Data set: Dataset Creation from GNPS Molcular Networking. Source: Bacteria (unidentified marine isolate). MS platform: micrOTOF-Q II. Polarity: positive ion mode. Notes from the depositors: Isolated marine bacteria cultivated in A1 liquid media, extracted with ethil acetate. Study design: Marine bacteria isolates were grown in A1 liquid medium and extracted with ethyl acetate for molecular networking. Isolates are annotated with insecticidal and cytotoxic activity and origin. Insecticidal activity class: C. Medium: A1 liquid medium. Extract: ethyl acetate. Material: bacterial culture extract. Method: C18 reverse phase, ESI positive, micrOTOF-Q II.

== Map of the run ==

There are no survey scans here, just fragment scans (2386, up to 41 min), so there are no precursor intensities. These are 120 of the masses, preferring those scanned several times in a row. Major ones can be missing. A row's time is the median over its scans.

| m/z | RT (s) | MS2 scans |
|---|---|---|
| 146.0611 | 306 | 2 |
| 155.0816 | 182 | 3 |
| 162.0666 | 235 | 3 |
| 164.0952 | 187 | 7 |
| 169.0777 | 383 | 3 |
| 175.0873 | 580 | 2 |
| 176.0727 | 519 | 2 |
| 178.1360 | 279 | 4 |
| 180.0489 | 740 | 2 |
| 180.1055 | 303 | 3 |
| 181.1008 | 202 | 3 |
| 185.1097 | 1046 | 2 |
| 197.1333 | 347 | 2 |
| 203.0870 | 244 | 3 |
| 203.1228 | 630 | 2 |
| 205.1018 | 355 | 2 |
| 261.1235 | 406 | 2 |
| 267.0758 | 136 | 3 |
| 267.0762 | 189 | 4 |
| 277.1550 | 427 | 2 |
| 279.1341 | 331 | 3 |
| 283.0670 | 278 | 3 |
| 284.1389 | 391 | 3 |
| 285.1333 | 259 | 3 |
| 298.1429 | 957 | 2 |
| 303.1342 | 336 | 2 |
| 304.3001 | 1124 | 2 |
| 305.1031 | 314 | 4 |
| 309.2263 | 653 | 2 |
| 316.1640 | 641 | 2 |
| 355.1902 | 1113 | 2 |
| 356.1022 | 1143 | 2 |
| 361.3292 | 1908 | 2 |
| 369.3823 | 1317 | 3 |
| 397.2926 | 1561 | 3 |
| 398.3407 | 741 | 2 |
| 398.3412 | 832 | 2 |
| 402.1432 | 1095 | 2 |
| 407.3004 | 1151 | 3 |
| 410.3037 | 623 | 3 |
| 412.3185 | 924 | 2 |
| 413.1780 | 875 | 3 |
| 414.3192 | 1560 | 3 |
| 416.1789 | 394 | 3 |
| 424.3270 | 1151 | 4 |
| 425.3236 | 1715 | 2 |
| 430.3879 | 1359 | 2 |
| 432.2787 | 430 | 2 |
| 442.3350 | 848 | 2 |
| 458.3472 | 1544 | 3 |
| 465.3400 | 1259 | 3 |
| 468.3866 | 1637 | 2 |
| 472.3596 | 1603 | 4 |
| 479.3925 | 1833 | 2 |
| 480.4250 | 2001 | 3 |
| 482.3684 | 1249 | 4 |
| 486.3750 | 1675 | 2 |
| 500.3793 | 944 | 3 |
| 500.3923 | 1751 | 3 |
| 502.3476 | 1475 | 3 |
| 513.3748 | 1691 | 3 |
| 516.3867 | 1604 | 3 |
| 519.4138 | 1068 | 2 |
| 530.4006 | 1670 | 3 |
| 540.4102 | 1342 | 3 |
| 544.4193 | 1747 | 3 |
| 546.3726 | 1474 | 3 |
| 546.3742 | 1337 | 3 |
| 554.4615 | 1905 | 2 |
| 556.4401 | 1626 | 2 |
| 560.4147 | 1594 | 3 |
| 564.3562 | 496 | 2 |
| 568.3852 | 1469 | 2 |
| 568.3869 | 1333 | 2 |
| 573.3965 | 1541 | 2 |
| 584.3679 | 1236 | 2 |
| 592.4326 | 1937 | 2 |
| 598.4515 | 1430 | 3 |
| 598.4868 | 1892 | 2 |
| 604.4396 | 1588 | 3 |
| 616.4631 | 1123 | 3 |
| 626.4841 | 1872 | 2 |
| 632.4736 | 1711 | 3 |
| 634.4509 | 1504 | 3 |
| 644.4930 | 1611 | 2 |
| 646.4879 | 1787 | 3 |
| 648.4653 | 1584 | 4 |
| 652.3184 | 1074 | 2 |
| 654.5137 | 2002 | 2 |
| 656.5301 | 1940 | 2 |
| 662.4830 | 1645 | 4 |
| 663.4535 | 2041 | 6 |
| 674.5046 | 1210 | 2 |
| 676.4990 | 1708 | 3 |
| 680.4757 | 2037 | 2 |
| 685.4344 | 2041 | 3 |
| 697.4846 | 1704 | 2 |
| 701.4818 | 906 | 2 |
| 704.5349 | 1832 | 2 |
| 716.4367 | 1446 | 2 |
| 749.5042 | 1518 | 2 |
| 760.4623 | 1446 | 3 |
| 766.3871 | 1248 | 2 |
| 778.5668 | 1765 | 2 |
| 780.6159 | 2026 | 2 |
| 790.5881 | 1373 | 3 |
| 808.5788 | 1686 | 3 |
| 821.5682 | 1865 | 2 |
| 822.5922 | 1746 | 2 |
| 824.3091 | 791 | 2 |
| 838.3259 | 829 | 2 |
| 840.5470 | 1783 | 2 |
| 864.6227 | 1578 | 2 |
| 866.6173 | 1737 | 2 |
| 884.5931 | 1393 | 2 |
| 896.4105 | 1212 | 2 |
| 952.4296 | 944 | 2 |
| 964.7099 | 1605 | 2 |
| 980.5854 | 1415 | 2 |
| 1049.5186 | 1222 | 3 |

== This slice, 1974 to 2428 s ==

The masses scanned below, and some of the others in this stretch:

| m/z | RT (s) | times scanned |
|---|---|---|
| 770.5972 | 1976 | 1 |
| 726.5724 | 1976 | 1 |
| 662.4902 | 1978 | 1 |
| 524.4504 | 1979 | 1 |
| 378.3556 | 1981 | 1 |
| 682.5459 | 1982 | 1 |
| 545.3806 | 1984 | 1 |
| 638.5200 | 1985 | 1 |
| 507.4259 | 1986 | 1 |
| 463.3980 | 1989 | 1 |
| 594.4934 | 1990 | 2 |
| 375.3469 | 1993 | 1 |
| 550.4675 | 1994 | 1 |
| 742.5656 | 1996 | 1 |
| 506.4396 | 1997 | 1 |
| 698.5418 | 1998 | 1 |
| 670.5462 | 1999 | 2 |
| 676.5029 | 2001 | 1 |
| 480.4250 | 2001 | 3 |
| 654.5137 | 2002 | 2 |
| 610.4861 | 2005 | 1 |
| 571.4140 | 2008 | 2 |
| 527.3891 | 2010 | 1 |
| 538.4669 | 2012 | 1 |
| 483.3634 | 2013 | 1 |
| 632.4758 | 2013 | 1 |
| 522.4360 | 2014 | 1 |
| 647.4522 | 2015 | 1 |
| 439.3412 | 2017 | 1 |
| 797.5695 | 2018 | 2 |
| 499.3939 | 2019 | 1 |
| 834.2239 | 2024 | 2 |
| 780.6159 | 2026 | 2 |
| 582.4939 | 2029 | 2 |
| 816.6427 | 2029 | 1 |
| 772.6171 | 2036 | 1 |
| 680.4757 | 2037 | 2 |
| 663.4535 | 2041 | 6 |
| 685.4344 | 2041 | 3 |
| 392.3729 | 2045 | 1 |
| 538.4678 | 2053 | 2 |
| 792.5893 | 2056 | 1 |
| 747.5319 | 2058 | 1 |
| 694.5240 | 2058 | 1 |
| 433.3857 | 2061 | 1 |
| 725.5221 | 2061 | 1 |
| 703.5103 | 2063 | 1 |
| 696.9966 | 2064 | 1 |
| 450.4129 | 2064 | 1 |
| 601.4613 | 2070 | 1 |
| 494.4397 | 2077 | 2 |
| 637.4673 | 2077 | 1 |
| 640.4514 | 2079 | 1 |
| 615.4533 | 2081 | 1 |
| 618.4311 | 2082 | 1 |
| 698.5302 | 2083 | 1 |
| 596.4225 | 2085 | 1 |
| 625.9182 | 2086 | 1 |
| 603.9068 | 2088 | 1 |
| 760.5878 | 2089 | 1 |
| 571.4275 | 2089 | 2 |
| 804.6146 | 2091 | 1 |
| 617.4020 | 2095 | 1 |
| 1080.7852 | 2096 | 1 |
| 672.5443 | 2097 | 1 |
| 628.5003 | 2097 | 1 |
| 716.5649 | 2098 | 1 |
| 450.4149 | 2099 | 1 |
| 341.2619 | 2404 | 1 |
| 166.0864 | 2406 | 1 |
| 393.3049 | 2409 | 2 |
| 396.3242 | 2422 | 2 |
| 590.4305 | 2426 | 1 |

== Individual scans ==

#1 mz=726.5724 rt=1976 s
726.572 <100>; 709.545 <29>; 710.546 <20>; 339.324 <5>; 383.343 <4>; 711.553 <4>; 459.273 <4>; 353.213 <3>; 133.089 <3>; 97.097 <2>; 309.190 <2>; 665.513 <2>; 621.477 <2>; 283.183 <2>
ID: Best ion formula, uncertain: C38H80NO11+. (p = 0.84).
Peaks: 726.572: precursor; 710.546: C37H76NO11+ (loss of CH4); 709.545: C38H77O11+ (loss of NH3); 665.513: C36H73O10+ (loss of C2H7NO); 459.273: C20H43O11+; 339.324: C22H43O2+; 309.190: C14H29O7+

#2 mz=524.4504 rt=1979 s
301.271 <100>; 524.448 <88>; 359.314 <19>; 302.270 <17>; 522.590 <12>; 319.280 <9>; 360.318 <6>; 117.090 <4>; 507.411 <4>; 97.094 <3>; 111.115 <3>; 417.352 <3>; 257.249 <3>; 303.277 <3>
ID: Best ion formula, uncertain: C28H62NO7+. Much of the strong signal is not assigned to this ion.

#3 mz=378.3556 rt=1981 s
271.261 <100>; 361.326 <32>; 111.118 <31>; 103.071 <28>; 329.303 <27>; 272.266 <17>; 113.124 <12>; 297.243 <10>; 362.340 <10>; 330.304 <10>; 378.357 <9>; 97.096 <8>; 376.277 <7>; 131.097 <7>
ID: Best ion formula, uncertain: C21H48NO4+. A better scan would help confirm this. Much of the strong signal is not assigned to this ion.

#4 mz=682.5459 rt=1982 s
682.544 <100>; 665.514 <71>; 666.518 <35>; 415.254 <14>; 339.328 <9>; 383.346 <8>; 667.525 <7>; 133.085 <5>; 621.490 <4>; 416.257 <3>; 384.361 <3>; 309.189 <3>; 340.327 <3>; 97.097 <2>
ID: Best ion formula, uncertain: C36H76NO10+. (p = 0.84).
Peaks: 682.544: precursor; 665.514: C36H73O10+ (loss of NH3); 621.490: C34H69O9+ (loss of C2H7NO); 415.254: C18H39O10+

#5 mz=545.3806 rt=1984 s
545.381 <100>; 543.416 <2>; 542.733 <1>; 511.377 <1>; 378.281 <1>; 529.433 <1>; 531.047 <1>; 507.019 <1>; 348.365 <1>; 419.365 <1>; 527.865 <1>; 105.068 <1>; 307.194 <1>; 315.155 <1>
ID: Best ion formula, uncertain: C28H58KO7+. Another ion of the same compound would help confirm this.

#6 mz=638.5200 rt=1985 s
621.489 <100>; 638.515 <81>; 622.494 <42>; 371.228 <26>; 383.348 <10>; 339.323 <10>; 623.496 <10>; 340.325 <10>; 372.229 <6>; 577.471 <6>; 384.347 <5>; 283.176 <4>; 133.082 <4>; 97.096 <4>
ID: Ion C34H72NO9+, likely [M+NH4]+ of C34H68O9; structure open. (p = 0.86).
Peaks: 638.515: precursor; 621.489: C34H69O9+ (loss of NH3); 577.471: C32H65O8+ (loss of C2H7NO); 371.228: C16H35O9+; 339.323: C22H43O2+
Ranked candidates for C34H68O9 [M+NH4]+: CCCCCCCCC=CCCCCCCCCOCCOCCOCCOCCOCCOCCOCCOCCO, p=0.40; something else, p=0.60

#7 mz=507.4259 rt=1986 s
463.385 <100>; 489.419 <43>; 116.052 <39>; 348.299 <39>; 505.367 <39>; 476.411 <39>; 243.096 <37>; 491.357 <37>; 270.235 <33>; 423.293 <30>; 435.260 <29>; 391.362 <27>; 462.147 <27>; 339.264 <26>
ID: Best ion formula, uncertain: C28H59O7+. Another ion of the same compound would help confirm this. Much of the strong signal is not assigned to this ion.

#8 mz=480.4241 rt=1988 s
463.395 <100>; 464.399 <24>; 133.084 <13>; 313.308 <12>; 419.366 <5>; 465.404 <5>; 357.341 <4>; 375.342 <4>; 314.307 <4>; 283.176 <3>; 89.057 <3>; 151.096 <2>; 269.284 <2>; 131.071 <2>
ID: Ion C26H58NO6+, likely [M+NH4]+ of C26H54O6; structure open. (p = 0.96). Likely class: Organooxygen compounds.
Peaks: 463.395: C26H55O6+ (loss of NH3)
Ranked candidates for C26H54O6 [M+NH4]+: 2-[2-[2-[2-(2-hexadecoxyethoxy)ethoxy]ethoxy]ethoxy]ethanol, CCCCCCCCCCCCCCCCOCCOCCOCCOCCOCCO, p=0.46; something else, p=0.54

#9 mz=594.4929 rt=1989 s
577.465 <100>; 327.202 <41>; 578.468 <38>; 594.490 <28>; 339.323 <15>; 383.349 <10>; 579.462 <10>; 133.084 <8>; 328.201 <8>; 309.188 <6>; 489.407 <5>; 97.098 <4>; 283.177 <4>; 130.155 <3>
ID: Tentatively CCCCCCCCC=CCCCCCCCCOCCOCCOCCOCCOCCOCCOCCO or a related isomer (C32H64O8, [M+NH4]+). (p = 0.56).
Peaks: 594.490: precursor; 577.465: C32H65O8+ (loss of NH3); 489.407: C28H57O6+; 327.202: C14H31O8+; 309.188: C14H29O7+

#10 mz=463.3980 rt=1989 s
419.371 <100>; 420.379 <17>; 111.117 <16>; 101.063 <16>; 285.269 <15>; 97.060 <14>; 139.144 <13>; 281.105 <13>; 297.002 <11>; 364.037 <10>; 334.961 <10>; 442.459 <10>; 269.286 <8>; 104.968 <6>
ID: Composition C26H55O6+; not identified further. Another ion of the same compound would help confirm this. (p = 0.95).
Peaks: 419.371: C24H51O5+ (loss of C2H4O); 111.117: C8H15+

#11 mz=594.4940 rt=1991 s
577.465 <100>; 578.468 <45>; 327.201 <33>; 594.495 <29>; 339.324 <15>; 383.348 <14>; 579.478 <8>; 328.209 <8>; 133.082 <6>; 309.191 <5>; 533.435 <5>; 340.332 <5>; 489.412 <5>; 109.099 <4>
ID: Tentatively CCCCCCCCC=CCCCCCCCCOCCOCCOCCOCCOCCOCCOCCO or a related isomer (C32H64O8, [M+NH4]+). (p = 0.56).
Peaks: 594.495: precursor; 577.465: C32H65O8+ (loss of NH3); 533.435: C30H61O7+ (loss of C2H7NO); 489.412: C28H57O6+; 327.201: C14H31O8+; 309.191: C14H29O7+; 109.099: C8H13+

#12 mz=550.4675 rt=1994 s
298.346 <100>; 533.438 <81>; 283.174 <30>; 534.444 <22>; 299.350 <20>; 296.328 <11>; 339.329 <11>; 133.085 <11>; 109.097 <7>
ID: Best ion formula, uncertain: C30H64NO7+. (p = 0.65).
Peaks: 533.438: C30H61O7+ (loss of NH3); 298.346: C20H44N+; 296.328: C20H42N+; 283.174: C12H27O7+

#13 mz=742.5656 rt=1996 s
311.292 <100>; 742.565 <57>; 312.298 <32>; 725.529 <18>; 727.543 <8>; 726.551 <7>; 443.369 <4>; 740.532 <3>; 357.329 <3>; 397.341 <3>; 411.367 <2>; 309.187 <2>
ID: Tentatively CCCCCCCCCCCCCCCCCC(=O)OCCOCCOCCOCCOCCOCCOCCOCCOCCOCCO or a related isomer (C38H76O12, [M+NH4]+). (p = 0.64). Likely class: Fatty Acyls.
Peaks: 742.565: precursor; 725.529: C38H77O12+ (loss of NH3); 311.292: C20H39O2+

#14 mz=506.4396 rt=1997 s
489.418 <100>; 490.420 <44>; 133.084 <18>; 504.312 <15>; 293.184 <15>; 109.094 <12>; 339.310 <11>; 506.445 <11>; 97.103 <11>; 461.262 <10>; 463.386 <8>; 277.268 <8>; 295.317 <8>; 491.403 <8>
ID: Ion C28H60NO6+, likely [M+NH4]+ of C28H56O6; structure open. A better scan would help confirm this. (p = 0.80).
Peaks: 506.445: precursor; 489.418: C28H57O6+ (loss of NH3)
Ranked candidates for C28H56O6 [M+NH4]+: CCCCCCCCC=CCCCCCCCCOCCOCCOCCOCCOCCO, p=0.37; something else, p=0.63

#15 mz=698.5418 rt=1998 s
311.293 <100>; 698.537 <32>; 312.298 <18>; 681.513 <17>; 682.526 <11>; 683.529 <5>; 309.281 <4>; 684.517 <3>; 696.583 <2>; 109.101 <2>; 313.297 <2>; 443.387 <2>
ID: Tentatively CCCCCCCCCCCCCCCCCC(=O)OCCOCCOCCOCCOCCOCCOCCOCCOCCO or a related isomer (C36H72O11, [M+NH4]+). (p = 0.66).
Peaks: 698.537: precursor; 681.513: C36H73O11+ (loss of NH3); 311.293: C20H39O2+

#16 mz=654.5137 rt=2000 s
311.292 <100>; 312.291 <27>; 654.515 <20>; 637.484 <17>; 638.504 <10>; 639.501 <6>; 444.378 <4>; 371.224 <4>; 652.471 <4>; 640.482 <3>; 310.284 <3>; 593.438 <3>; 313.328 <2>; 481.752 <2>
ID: Best ion formula, uncertain: C34H72NO10+. A better scan would help confirm this. (p = 0.80).
Peaks: 654.515: precursor; 637.484: C34H69O10+ (loss of NH3); 312.291: C19H38NO2+; 311.292: C20H39O2+

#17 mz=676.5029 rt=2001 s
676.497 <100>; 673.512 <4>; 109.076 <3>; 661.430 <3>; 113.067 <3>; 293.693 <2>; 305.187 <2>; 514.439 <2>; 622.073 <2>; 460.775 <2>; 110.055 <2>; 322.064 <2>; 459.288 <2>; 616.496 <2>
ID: Best ion formula, uncertain: C34H71NNaO10+. Another ion of the same compound would help confirm this.

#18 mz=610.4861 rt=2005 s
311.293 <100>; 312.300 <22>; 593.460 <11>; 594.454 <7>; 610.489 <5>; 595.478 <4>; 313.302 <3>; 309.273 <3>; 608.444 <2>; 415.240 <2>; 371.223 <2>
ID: Tentatively CCCCCCCCCCCCCCCCCC(=O)OCCOCCOCCOCCOCCOCCOCCO or a related isomer (C32H64O9, [M+NH4]+). (p = 0.57).
Peaks: 610.489: precursor; 594.454: C31H64NO9+ (loss of CH4); 593.460: C32H65O9+ (loss of NH3); 311.293: C20H39O2+

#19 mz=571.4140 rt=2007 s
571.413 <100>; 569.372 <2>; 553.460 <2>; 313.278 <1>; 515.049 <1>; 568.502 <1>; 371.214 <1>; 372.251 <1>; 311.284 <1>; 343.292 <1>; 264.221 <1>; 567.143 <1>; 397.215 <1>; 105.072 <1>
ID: Best ion formula, uncertain: C30H60NaO8+. Another ion of the same compound would help confirm this.

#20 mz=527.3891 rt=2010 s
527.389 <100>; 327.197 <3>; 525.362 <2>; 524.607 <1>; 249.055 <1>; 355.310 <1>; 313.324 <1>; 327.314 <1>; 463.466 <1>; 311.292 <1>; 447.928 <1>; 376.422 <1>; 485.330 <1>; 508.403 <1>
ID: Composition C28H56NaO7+; not identified further. Another ion of the same compound would help confirm this.

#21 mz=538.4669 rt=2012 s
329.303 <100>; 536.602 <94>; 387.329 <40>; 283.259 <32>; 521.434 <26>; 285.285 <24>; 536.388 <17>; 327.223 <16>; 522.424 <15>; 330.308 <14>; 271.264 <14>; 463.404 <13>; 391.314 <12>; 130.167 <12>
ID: Mass differences fit NH3 to 521.434. No confident formula. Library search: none.

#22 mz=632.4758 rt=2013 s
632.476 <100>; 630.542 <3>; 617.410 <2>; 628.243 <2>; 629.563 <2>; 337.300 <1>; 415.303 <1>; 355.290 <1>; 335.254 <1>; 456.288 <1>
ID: Best ion formula, uncertain: C32H67NNaO9+. Another ion of the same compound would help confirm this.

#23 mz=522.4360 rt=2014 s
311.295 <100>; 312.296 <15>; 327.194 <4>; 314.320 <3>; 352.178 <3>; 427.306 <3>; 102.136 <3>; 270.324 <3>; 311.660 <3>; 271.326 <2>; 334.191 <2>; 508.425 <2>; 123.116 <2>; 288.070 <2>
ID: Composition C28H60NO7+; not identified further. Much of the strong signal is not assigned to this ion.

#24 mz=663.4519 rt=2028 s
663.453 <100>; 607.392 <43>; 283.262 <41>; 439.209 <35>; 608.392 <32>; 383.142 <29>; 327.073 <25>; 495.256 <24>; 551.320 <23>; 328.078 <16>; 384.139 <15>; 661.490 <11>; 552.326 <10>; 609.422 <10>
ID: Ion C42H64O4P+, likely [M+H]+ of C42H63O4P; structure open.

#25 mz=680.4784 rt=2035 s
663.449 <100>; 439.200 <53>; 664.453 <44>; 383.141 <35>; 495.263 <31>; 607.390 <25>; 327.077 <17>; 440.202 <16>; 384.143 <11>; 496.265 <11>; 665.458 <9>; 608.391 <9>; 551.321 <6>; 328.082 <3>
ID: Elutes with scan 24, and together they fit one molecule, C42H63O4P, as [M+H]+ there and [M+NH4]+ here. The ion is then C42H67NO4P+.
Peaks: 663.449: C42H64O4P+ (loss of NH3); 607.390: C38H56O4P+ (loss of C4H11N); 551.321: C34H48O4P+; 495.263: C30H40O4P+; 439.200: C26H32O4P+; 383.141: C22H24O4P+

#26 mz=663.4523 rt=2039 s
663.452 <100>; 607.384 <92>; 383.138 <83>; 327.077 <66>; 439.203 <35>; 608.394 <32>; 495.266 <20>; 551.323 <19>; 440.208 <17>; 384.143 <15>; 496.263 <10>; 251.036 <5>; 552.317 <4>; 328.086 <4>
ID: Composition C42H64O4P+; not identified further. (p = 0.94).
Peaks: 663.452: precursor; 607.384: C38H56O4P+ (loss of C4H8); 551.323: C34H48O4P+; 495.266: C30H40O4P+; 439.203: C26H32O4P+; 383.138: C22H24O4P+

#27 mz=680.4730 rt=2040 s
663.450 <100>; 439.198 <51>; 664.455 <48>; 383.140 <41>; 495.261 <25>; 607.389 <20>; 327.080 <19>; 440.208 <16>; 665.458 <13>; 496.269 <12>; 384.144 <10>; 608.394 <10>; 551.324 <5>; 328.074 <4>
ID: Elutes with scan 24, and together they fit one molecule, C42H63O4P, as [M+H]+ there and [M+NH4]+ here. Likely Tris(2,4-di-tert-butylphenyl)phosphate, CC(C)(C)c1ccc(OP(=O)(Oc2ccc(C(C)(C)C)cc2C(C)(C)C)Oc2ccc(C(C)(C)C)cc2C(C)(C)C)c(C(C)(C)C)c1 (C42H63O4P, [M+NH4]+). (p = 0.81).
Peaks: 663.450: C42H64O4P+ (loss of NH3); 607.389: C38H56O4P+ (loss of C4H11N); 551.324: C34H48O4P+; 495.261: C30H40O4P+; 439.198: C26H32O4P+; 383.140: C22H24O4P+
Ranked candidates for C42H63O4P [M+NH4]+: Tris(2,4-di-tert-butylphenyl)phosphate, CC(C)(C)c1ccc(OP(=O)(Oc2ccc(C(C)(C)C)cc2C(C)(C)C)Oc2ccc(C(C)(C)C)cc2C(C)(C)C)c(C(C)(C)C)c1, p=0.81; something else, p=0.19

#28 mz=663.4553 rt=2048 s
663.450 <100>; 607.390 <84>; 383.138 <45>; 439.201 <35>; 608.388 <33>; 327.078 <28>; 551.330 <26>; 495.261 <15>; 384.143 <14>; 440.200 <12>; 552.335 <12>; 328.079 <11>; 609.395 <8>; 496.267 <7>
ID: Elutes with scan 27, and the two masses fit one molecule, C42H63O4P, as [M+NH4]+ there and [M+H]+ here. C42H63O4P, [M+H]+: Tris(2,4-di-tert-butylphenyl)phosphate or an isomer (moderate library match). CC(C)(C)c1ccc(OP(=O)(Oc2ccc(C(C)(C)C)cc2C(C)(C)C)Oc2ccc(C(C)(C)C)cc2C(C)(C)C)c(C(C)(C)C)c1.
Peaks: 663.450: precursor; 607.390: C38H56O4P+ (loss of C4H8); 551.330: C34H48O4P+; 439.201: C26H32O4P+; 383.138: C22H24O4P+

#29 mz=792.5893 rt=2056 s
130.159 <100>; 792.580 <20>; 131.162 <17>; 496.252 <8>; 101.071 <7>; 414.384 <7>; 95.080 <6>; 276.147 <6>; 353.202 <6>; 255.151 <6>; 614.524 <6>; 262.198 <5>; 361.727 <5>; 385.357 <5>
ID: By mass alone: 130.159 C8H20N+, 101.071 C4H9N2O+. No confident formula. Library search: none.

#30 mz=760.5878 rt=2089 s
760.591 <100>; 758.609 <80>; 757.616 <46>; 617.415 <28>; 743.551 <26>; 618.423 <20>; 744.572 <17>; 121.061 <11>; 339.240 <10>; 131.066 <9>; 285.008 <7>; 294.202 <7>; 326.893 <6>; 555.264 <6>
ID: Mass differences fit NH3 to 743.551. No confident formula. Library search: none.

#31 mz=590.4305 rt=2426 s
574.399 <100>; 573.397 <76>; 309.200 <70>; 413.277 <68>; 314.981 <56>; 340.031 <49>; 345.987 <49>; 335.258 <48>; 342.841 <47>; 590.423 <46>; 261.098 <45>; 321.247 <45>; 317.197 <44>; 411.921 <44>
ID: Mass differences fit NH3 to 573.397. No confident formula. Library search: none.

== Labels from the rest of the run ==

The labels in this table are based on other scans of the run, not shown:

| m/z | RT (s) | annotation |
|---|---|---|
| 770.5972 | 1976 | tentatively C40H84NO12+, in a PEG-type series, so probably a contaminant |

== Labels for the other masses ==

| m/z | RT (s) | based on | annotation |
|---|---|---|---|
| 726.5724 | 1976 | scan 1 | tentatively C38H80NO11+ |
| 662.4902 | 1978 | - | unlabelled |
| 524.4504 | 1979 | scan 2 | tentatively C28H62NO7+ (the spectrum may be mixed) |
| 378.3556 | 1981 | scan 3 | tentatively C21H48NO4+ (the spectrum may be mixed) |
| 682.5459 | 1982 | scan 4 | tentatively C36H76NO10+ |
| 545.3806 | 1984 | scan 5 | tentatively C28H58KO7+ |
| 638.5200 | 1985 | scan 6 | probably C34H68O9 [M+NH4]+ |
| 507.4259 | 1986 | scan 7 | tentatively C28H59O7+ (the spectrum may be mixed) |
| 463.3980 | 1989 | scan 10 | probably C26H55O6+ |
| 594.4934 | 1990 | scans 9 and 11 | tentatively CCCCCCCCC=CCCCCCCCCOCCOCCOCCOCCOCCOCCOCCO or an isomer, C32H64O8 [M+NH4]+, usually a lab contaminant |
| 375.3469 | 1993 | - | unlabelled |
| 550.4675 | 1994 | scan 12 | tentatively C30H64NO7+ |
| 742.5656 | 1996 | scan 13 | tentatively CCCCCCCCCCCCCCCCCC(=O)OCCOCCOCCOCCOCCOCCOCCOCCOCCOCCO or an isomer, C38H76O12 [M+NH4]+, usually a lab contaminant |
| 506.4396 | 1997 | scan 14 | probably C28H56O6 [M+NH4]+ |
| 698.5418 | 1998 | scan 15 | tentatively CCCCCCCCCCCCCCCCCC(=O)OCCOCCOCCOCCOCCOCCOCCOCCOCCO or an isomer, C36H72O11 [M+NH4]+, usually a lab contaminant |
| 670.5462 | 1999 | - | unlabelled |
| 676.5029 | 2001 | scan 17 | tentatively C34H71NNaO10+ |
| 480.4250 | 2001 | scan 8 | probably C26H54O6 [M+NH4]+, in a PEG-type series, so probably a contaminant |
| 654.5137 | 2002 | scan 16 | tentatively C34H72NO10+ |
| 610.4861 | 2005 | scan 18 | tentatively CCCCCCCCCCCCCCCCCC(=O)OCCOCCOCCOCCOCCOCCOCCO or an isomer, C32H64O9 [M+NH4]+, usually a lab contaminant |
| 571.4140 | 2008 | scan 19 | tentatively C30H60NaO8+ |
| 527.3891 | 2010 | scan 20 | probably C28H56NaO7+ |
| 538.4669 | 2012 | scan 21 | unlabelled |
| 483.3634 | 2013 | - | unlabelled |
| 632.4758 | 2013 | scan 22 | tentatively C32H67NNaO9+ |
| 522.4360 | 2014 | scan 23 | probably C28H60NO7+ (the spectrum may be mixed) |
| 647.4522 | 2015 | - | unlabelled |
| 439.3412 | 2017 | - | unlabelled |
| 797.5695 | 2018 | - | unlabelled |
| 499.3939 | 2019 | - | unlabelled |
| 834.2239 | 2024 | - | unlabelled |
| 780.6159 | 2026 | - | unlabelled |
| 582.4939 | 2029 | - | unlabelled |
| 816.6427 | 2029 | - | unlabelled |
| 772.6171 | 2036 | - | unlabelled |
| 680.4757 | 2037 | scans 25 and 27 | likely Tris(2,4-di-tert-butylphenyl)phosphate, C42H63O4P [M+NH4]+, usually a lab contaminant |
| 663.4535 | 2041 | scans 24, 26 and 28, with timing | probably [M+H]+ of the molecule that gives 680.4757 (likely Tris(2,4-di-tert-butylphenyl)phosphate), usually a lab contaminant |
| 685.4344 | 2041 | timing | probably [M+Na]+ of the molecule that gives 680.4757 (likely Tris(2,4-di-tert-butylphenyl)phosphate), usually a lab contaminant |
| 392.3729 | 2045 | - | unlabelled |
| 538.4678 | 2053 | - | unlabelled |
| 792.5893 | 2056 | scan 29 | unlabelled |
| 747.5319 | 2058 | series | likely an ethoxylated polymer, one of a series 44.026 Da apart in neutral mass |
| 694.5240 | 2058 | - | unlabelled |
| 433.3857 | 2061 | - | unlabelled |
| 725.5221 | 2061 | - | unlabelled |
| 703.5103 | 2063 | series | likely an ethoxylated polymer, one of a series 44.026 Da apart in neutral mass |
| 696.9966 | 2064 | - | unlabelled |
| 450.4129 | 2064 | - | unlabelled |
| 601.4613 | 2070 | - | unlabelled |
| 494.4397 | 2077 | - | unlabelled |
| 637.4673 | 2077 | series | likely an ethoxylated polymer, one of a series 44.026 Da apart in neutral mass |
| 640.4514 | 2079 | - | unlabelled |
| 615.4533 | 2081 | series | likely an ethoxylated polymer, one of a series 44.026 Da apart in neutral mass |
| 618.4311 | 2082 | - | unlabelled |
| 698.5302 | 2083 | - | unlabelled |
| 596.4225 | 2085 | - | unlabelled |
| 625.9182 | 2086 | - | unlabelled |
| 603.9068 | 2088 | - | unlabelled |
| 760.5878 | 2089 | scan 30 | unlabelled |
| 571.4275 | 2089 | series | likely an ethoxylated polymer, one of a series 44.026 Da apart in neutral mass |
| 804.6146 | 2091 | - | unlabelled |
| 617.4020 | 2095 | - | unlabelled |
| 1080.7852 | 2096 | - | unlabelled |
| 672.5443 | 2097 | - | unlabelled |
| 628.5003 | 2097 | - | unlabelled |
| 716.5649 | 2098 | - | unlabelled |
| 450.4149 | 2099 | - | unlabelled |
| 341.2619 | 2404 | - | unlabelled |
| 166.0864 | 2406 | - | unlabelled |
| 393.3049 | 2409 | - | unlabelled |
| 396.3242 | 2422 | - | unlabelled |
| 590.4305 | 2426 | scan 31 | unlabelled |

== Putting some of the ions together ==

- At 2037 s, 3 masses probably come from one molecule, likely Tris(2,4-di-tert-butylphenyl)phosphate (C42H63O4P), usually a lab contaminant: 680.4757 [M+NH4]+, 663.4535 [M+H]+ and 685.4344 [M+Na]+.